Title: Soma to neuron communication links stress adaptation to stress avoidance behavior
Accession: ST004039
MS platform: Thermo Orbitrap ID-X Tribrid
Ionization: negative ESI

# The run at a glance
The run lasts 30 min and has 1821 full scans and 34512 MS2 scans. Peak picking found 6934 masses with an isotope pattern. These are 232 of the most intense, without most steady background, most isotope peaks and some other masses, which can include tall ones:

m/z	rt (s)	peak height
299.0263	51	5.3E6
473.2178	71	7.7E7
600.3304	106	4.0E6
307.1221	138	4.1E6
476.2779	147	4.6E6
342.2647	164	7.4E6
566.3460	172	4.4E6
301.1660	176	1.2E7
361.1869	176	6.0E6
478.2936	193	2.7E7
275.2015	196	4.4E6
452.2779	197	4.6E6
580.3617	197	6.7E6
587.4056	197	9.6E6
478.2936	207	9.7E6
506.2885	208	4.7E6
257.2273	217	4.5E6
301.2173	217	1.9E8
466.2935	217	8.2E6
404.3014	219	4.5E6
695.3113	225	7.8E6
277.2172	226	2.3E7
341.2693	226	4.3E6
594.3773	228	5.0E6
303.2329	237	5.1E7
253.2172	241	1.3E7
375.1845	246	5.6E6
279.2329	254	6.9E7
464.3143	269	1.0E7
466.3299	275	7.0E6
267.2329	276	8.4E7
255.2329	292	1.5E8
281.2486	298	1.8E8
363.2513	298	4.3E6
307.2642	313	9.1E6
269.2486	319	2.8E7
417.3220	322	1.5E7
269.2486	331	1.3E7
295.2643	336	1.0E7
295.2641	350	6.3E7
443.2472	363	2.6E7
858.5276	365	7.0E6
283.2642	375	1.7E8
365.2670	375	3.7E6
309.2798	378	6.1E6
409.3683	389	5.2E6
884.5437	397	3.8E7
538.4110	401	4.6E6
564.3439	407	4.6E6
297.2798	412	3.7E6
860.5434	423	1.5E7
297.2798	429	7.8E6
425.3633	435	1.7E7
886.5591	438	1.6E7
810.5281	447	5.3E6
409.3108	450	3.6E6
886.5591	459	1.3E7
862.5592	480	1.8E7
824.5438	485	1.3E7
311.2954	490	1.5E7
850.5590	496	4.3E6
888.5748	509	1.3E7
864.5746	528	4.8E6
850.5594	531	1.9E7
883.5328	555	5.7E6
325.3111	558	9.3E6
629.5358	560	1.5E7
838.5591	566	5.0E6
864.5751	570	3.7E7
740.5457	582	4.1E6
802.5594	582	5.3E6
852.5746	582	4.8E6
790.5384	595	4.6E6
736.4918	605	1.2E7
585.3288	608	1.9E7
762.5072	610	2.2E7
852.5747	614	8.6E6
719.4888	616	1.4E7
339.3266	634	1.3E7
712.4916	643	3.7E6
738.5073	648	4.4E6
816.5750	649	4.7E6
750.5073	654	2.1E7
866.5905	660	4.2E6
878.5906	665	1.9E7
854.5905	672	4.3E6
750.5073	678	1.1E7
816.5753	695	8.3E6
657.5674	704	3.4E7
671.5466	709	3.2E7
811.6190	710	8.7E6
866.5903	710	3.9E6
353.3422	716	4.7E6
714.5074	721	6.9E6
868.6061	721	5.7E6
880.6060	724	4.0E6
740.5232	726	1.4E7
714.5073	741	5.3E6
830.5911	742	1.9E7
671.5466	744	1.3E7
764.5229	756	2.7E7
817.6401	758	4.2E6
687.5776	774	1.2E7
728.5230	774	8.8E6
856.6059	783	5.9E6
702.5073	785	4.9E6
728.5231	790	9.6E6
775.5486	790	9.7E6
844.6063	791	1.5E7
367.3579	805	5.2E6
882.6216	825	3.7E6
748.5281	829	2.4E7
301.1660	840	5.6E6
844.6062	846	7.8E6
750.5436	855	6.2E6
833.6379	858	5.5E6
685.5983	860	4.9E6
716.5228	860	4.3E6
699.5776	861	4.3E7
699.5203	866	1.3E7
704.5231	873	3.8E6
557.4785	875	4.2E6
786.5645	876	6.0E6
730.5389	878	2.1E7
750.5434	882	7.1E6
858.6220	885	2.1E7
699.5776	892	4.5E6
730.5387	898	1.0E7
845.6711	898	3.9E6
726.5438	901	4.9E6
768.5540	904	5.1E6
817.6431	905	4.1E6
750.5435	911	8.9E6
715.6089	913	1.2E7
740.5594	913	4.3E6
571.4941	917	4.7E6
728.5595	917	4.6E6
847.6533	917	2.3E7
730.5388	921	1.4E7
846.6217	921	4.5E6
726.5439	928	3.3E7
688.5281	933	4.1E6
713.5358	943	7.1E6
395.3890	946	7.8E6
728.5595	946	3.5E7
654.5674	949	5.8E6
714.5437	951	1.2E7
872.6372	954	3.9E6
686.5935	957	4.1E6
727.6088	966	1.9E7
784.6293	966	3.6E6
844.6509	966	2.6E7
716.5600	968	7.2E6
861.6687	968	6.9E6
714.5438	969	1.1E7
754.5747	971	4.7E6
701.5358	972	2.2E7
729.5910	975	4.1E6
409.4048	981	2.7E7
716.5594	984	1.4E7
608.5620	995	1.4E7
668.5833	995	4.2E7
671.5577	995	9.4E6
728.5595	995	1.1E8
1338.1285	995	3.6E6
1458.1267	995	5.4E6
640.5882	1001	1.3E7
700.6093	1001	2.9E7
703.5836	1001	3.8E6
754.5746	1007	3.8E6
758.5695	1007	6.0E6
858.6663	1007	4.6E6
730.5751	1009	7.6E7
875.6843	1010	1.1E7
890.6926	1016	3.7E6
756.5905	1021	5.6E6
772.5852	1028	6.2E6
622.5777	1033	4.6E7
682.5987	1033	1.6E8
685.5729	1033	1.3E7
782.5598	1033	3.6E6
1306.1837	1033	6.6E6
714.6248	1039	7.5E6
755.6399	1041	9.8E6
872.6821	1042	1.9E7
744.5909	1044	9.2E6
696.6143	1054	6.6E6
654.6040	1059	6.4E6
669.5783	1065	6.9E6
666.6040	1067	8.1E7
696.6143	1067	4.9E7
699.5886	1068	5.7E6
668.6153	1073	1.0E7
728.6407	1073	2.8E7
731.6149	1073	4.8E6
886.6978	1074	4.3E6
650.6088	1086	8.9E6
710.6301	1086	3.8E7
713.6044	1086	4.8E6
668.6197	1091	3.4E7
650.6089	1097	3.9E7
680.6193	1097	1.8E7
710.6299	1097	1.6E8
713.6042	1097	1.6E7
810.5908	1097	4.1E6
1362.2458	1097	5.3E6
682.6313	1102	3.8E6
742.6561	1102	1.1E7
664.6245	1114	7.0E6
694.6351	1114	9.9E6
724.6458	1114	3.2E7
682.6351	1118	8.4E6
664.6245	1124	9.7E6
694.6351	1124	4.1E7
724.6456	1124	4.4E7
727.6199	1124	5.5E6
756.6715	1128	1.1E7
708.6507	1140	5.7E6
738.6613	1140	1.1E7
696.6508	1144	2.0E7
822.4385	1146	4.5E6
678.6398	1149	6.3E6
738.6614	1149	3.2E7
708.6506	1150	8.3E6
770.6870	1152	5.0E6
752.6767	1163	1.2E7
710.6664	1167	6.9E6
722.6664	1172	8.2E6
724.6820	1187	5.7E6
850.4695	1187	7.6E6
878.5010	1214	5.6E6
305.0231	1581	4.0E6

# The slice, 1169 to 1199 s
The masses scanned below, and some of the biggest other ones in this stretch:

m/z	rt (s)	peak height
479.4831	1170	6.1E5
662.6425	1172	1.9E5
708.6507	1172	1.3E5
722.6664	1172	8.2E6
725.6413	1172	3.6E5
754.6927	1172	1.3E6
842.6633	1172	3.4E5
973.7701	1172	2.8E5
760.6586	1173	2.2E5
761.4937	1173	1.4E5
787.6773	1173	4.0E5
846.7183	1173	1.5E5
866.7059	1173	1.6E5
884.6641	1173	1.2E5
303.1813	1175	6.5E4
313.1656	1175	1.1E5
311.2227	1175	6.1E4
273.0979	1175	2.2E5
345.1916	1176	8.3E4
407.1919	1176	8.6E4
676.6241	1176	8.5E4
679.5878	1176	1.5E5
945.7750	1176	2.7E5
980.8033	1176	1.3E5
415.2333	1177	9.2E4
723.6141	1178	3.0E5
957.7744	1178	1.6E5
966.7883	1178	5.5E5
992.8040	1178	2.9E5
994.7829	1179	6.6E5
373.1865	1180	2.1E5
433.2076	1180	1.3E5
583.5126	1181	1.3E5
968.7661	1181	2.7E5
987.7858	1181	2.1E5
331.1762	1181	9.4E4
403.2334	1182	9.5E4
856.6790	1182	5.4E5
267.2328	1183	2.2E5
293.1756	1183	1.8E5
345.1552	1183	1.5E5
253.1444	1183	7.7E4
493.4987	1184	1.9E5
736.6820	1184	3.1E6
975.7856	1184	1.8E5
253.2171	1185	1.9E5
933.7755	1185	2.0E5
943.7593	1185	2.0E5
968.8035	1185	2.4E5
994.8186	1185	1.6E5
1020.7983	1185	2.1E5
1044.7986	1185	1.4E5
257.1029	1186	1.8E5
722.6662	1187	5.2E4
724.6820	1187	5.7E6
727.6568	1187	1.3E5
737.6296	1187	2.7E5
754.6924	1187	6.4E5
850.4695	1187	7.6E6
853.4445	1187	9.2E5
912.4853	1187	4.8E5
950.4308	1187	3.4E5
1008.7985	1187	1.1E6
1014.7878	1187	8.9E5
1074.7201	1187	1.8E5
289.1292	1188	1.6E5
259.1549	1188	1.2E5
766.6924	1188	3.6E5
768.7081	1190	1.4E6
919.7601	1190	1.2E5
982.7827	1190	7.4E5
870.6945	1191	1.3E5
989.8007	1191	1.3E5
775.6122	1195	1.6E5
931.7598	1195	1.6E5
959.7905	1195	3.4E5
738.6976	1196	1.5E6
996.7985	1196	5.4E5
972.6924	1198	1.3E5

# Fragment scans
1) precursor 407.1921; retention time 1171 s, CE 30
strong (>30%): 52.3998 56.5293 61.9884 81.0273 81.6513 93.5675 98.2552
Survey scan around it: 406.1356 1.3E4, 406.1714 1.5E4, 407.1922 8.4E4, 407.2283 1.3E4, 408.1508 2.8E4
Ion formula probably C18H31O10-. This scan alone may not settle the call. Much of the strong signal is not assigned to this ion.

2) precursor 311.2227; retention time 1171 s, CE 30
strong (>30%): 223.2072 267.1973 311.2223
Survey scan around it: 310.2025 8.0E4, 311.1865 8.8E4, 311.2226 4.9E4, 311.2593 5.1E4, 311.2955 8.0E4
Composition C18H31O4-; not identified further. Estimated probability 0.98.
Assigned peaks:
  223.2072 C15H27O-
  267.1973 C16H27O3-
  311.2223 precursor

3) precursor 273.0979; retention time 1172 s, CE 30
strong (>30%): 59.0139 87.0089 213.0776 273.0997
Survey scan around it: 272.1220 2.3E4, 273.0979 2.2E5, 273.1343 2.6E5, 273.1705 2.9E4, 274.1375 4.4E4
Composition C12H17O7-; not identified further. Estimated probability 0.99.
Assigned peaks:
  59.0139 C2H3O2-
  87.0089 C3H3O3-
  213.0776 C10H13O5-
  273.0997 precursor

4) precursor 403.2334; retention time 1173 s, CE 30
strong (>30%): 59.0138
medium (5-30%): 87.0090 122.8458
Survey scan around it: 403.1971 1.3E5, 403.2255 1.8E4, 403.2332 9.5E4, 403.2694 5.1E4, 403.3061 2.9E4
Composition C20H35O8-; not identified further. Estimated probability 0.95.
Assigned peaks:
  59.0138 C2H3O2-
  87.0090 C3H3O3-

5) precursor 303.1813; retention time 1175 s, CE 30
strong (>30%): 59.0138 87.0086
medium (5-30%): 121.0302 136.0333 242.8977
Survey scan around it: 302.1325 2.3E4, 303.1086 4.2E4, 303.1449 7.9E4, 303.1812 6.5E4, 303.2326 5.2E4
Composition C15H27O6-; not identified further. Estimated probability 0.91.
Assigned peaks:
  59.0138 C2H3O2-
  87.0086 C3H3O3-
  121.0302 C7H5O2-

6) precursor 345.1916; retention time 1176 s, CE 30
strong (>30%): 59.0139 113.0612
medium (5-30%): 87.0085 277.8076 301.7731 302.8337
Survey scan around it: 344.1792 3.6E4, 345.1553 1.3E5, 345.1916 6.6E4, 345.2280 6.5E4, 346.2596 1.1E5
Composition C17H29O7-; not identified further. Estimated probability 0.97.
Assigned peaks:
  59.0139 C2H3O2-
  87.0085 C3H3O3-
  113.0612 C6H9O2-

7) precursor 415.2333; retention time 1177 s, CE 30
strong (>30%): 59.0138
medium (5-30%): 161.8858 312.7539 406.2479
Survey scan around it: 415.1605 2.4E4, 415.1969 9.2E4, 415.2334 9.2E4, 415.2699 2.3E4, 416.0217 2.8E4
Composition C21H35O8-; not identified further. Estimated probability 0.90.
Assigned peaks:
  59.0138 C2H3O2-

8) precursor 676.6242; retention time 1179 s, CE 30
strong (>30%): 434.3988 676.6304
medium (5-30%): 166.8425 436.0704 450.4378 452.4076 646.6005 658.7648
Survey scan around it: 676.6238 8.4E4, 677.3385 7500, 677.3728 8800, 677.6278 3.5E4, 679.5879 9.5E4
Ion formula probably C43H82NO4-.

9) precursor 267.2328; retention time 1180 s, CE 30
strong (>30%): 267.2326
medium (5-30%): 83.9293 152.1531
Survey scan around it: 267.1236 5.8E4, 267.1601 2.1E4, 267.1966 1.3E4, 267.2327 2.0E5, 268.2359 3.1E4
Ion formula probably C17H31O2-. This ion alone may not settle the call.

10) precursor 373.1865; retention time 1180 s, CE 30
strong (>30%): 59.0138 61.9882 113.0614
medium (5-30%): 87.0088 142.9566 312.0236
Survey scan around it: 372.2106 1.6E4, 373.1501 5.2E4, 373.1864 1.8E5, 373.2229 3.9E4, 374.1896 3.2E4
Ion formula probably C18H29O8-. This scan alone may not settle the call. Estimated probability 0.87.
Assigned peaks:
  59.0138 C2H3O2-
  87.0088 C3H3O3-
  113.0614 C6H9O2-

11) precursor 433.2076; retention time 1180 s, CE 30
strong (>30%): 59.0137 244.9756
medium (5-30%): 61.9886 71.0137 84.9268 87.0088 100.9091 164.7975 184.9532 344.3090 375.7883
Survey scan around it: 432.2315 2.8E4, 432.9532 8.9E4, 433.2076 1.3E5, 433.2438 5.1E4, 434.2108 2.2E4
Ion formula probably C20H33O10-. Much of the strong signal is not assigned to this ion. The spectrum may be mixed.

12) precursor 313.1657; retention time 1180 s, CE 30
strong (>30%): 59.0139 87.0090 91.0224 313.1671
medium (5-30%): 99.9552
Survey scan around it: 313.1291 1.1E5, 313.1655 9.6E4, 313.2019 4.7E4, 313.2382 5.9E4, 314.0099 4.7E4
Ion formula probably C16H25O6-. This ion alone may not settle the call. Estimated probability 0.78. The spectrum may be mixed.
Assigned peaks:
  59.0139 C2H3O2-
  87.0090 C3H3O3-
  313.1671 precursor

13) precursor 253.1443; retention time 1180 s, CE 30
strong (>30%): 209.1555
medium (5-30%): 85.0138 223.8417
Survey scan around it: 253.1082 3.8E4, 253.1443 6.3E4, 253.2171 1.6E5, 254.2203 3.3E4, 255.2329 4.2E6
Ion C14H21O4-, likely [M-H]- of C14H22O4; structure open. Estimated probability 0.79. The spectrum may be mixed.
Possible structures for C14H22O4 [M-H]- (probability):
  C=C1C(=O)OC(CCCCCCCC)C1C(=O)O (26%)
  none of these (74%)
Assigned peaks:
  209.1555 C13H21O2-

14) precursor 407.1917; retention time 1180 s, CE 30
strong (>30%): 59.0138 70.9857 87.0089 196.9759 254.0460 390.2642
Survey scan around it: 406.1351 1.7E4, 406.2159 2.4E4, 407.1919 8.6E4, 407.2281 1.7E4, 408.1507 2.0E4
Ion formula probably C18H31O10-. Much of the strong signal is not assigned to this ion.

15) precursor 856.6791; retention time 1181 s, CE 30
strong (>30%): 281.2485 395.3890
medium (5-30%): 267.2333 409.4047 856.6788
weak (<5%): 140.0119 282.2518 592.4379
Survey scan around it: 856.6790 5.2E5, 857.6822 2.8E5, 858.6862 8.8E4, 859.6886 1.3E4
[M-H]- of PE 18:1_26:0, C49H96NO8P (rule-based lipid annotation).
Assigned peaks:
  140.0119 C2H7NO4P-
  267.2333 C17H31O2-
  281.2485 C18H33O2-
  395.3890 C26H51O2-
  409.4047 C27H53O2-
  856.6788 precursor

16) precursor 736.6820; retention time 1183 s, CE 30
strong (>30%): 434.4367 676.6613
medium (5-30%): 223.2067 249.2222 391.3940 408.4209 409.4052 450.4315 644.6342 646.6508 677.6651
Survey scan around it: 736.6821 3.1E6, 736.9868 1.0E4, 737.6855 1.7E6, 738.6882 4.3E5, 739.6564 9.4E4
Ion C46H90NO5-, likely [M+CH3COO]- of C44H87NO3; structure open. Estimated probability 0.99. Likely class: Sphingolipids.
Assigned peaks:
  223.2067 C15H27O-
  249.2222 C17H29O-
  391.3940 C27H51O-
  408.4209 C27H54NO-
  409.4052 C27H53O2-
  434.4367 C29H56NO-
  450.4315 C29H56NO2-
  644.6342 C43H82NO2-
  646.6508 C43H84NO2-
  676.6613 C44H86NO3-

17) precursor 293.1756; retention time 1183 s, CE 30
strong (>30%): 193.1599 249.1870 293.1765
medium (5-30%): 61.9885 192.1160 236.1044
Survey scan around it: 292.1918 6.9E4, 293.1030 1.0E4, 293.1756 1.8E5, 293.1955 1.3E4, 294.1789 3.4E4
Composition C17H25O4-; not identified further. Estimated probability 0.99.
Assigned peaks:
  192.1160 C12H16O2-•
  193.1599 C13H21O-
  249.1870 C16H25O2-
  293.1765 precursor

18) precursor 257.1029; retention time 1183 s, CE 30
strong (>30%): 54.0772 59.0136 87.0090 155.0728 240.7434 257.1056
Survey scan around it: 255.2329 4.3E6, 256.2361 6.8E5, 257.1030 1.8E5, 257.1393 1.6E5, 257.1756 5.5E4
Composition C12H17O6-; not identified further. Estimated probability 0.91.
Assigned peaks:
  59.0136 C2H3O2-
  87.0090 C3H3O3-
  257.1056 precursor

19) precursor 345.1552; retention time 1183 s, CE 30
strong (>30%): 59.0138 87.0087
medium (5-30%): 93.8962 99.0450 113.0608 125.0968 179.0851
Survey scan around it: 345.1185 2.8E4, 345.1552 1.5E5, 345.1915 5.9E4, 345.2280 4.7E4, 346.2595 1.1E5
Composition C16H25O8-; not identified further. Estimated probability 0.97.
Assigned peaks:
  59.0138 C2H3O2-
  87.0087 C3H3O3-
  99.0450 C5H7O2-
  113.0608 C6H9O2-
  125.0968 C8H13O-

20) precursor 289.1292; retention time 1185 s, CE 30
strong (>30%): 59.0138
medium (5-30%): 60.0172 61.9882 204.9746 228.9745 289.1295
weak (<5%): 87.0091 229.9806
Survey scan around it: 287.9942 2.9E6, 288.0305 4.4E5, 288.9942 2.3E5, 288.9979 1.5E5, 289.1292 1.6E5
Composition C13H21O7-; not identified further. This ion alone may not settle the call. Estimated probability 0.94.
Assigned peaks:
  59.0138 C2H3O2-
  87.0091 C3H3O3-
  289.1295 precursor

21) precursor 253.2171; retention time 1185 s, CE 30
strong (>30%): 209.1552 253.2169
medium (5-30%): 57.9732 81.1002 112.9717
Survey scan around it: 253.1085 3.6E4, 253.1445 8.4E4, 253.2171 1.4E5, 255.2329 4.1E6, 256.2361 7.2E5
Composition C16H29O2-; not identified further. Estimated probability 1.00.
Assigned peaks:
  209.1552 C13H21O2-
  253.2169 precursor

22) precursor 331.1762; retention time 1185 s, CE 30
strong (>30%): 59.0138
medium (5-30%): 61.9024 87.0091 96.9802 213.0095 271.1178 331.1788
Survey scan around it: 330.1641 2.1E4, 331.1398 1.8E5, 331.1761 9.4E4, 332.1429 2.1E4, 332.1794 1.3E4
Composition C16H27O7-; not identified further. Estimated probability 0.98.
Assigned peaks:
  59.0138 C2H3O2-
  87.0091 C3H3O3-
  271.1178 C13H19O6-
  331.1788 precursor

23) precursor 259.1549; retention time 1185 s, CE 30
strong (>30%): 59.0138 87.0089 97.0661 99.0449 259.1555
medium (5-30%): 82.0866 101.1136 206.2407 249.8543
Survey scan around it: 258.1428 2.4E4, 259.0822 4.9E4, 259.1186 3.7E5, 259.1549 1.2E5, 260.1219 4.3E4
Composition C13H23O5-; not identified further. Estimated probability 1.00.
Assigned peaks:
  59.0138 C2H3O2-
  87.0089 C3H3O3-
  97.0661 C6H9O-
  99.0449 C5H7O2-
  259.1555 precursor

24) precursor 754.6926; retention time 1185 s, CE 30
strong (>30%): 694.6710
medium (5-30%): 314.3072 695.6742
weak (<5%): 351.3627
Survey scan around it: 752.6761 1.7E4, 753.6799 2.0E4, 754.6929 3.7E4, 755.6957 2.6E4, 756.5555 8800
Lipid Cer 44:0;O3 (C44H89NO4, [M+CH3COO]-); chains and positions are not fixed. Estimated probability 0.98.
Assigned peaks:
  314.3072 C19H40NO2-
  351.3627 C24H47O-
  694.6710 C44H88NO4-

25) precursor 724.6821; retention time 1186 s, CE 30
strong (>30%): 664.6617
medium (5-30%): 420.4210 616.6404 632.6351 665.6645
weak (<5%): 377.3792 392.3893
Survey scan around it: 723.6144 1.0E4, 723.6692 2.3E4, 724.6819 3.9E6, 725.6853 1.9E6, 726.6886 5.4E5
Composition C45H90NO5-; not identified further. Estimated probability 1.00. Likely class: Sphingolipids.
Assigned peaks:
  377.3792 C26H49O-
  392.3893 C26H50NO-
  420.4210 C28H54NO-
  616.6404 C42H82NO-
  632.6351 C42H82NO2-
  664.6617 C43H86NO3-

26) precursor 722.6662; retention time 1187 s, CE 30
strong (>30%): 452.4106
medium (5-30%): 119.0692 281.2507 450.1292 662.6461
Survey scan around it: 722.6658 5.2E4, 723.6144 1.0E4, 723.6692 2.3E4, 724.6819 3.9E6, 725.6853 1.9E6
Composition C45H88NO5-; not identified further. Estimated probability 0.90.
Assigned peaks:
  452.4106 C28H54NO3-
  662.6461 C43H84NO3-

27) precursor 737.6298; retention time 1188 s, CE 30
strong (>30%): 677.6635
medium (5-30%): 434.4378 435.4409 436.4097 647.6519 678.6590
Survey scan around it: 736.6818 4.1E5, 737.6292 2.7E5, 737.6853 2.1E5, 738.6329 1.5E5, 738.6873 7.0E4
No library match. Tentative formulas, best first: C46H89O2S2-, score 0.61. The first would be C46H90O2S2 as [M-H]-. Under C46H89O2S2-: assigned ions: 677.6635 C45H89OS-, 647.6519 C44H87S-.

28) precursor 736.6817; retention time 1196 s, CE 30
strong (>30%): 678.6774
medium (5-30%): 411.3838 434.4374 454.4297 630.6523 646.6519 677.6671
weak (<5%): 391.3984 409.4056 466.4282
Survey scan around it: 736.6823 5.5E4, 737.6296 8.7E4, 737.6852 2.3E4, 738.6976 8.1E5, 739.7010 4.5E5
Ion formula probably C46H90NO5-. Estimated probability 0.69.
Assigned peaks:
  409.4056 C27H53O2-
  411.3838 C26H51O3-
  434.4374 C29H56NO-
  646.6519 C43H84NO2-
  678.6774 C44H88NO3-

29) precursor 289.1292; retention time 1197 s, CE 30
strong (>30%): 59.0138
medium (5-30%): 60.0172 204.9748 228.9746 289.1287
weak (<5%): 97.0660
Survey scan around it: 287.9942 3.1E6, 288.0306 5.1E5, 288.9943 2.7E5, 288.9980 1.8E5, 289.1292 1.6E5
Composition C13H21O7-; not identified further. This ion alone may not settle the call. Estimated probability 0.97.
Assigned peaks:
  59.0138 C2H3O2-
  97.0660 C6H9O-
  289.1287 precursor

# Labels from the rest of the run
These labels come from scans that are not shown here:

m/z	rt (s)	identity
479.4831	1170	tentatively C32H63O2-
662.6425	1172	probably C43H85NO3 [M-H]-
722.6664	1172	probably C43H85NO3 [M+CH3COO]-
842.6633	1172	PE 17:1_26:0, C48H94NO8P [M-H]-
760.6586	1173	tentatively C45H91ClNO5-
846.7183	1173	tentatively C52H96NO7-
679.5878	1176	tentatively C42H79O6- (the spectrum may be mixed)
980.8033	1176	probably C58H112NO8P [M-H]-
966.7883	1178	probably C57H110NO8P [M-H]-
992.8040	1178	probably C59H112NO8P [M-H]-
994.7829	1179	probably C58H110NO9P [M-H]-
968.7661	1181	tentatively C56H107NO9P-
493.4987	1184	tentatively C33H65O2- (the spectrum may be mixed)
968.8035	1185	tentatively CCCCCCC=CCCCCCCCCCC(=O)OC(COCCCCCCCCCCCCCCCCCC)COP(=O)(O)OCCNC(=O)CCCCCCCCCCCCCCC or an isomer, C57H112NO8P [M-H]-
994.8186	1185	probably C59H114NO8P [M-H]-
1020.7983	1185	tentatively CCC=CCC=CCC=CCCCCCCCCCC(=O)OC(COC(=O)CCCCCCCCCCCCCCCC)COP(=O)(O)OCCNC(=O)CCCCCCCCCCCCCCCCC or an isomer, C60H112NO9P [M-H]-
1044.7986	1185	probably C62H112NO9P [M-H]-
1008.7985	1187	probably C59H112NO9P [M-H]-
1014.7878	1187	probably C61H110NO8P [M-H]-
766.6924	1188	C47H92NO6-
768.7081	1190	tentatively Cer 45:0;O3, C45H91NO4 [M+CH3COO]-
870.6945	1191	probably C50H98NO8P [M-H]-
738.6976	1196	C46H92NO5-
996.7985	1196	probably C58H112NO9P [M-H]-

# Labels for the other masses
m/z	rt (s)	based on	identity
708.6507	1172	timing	probably [M+HCOO]- of the molecule that gives 722.6664 (C43H85NO3)
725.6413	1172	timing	probably [M+NO3]- of the molecule that gives 722.6664 (C43H85NO3)
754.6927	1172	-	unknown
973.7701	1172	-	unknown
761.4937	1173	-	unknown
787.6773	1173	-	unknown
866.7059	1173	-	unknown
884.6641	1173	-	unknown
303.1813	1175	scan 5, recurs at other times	C15H27O6- (perhaps background, or a peak's tail)
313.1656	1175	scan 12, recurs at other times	tentatively C16H25O6- (the spectrum may be mixed) (perhaps background, or a peak's tail)
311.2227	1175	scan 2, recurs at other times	C18H31O4- (perhaps background, or a peak's tail)
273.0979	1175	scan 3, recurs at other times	C12H17O7- (perhaps background, or a peak's tail)
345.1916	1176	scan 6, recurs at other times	C17H29O7- (perhaps background, or a peak's tail)
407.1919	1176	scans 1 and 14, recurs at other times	tentatively C18H31O10- (the spectrum may be mixed) (perhaps background, or a peak's tail)
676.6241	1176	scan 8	tentatively C43H82NO4-
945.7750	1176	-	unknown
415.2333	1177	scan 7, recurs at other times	C21H35O8- (perhaps background, or a peak's tail)
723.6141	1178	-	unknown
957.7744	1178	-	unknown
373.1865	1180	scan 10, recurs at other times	tentatively C18H29O8- (perhaps background, or a peak's tail)
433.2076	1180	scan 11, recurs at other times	tentatively C20H33O10- (the spectrum may be mixed) (perhaps background, or a peak's tail)
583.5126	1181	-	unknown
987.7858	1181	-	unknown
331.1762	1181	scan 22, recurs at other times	C16H27O7- (perhaps background, or a peak's tail)
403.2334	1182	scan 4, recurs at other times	C20H35O8- (perhaps background, or a peak's tail)
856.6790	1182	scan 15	PE 18:1_26:0, C49H96NO8P [M-H]-
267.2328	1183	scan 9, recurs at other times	tentatively C17H31O2- (perhaps background, or a peak's tail)
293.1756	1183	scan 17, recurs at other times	C17H25O4- (perhaps background, or a peak's tail)
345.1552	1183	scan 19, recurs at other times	C16H25O8- (perhaps background, or a peak's tail)
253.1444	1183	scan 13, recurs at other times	probably C14H22O4 [M-H]- (the spectrum may be mixed) (perhaps background, or a peak's tail)
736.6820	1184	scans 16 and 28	probably C44H87NO3 [M+CH3COO]-
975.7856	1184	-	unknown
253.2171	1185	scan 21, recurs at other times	C16H29O2- (perhaps background, or a peak's tail)
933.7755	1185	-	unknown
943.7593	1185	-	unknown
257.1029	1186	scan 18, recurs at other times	C12H17O6- (perhaps background, or a peak's tail)
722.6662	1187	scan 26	C45H88NO5-
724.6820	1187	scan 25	C45H90NO5-
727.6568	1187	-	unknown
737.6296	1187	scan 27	unknown
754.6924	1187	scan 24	Cer 44:0;O3, C44H89NO4 [M+CH3COO]-
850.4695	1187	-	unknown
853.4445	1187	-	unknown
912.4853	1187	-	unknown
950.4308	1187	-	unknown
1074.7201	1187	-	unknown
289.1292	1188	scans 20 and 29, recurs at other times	probably C13H21O7- (perhaps background, or a peak's tail)
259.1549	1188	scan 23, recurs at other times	C13H23O5- (perhaps background, or a peak's tail)
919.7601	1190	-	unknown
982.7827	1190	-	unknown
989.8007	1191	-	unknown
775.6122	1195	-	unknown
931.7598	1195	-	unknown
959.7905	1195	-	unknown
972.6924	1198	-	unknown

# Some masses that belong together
- At 1172 s, 3 masses probably come from one molecule, C43H85NO3: 722.6664 [M+CH3COO]-, 708.6507 [M+HCOO]- and 725.6413 [M+NO3]-.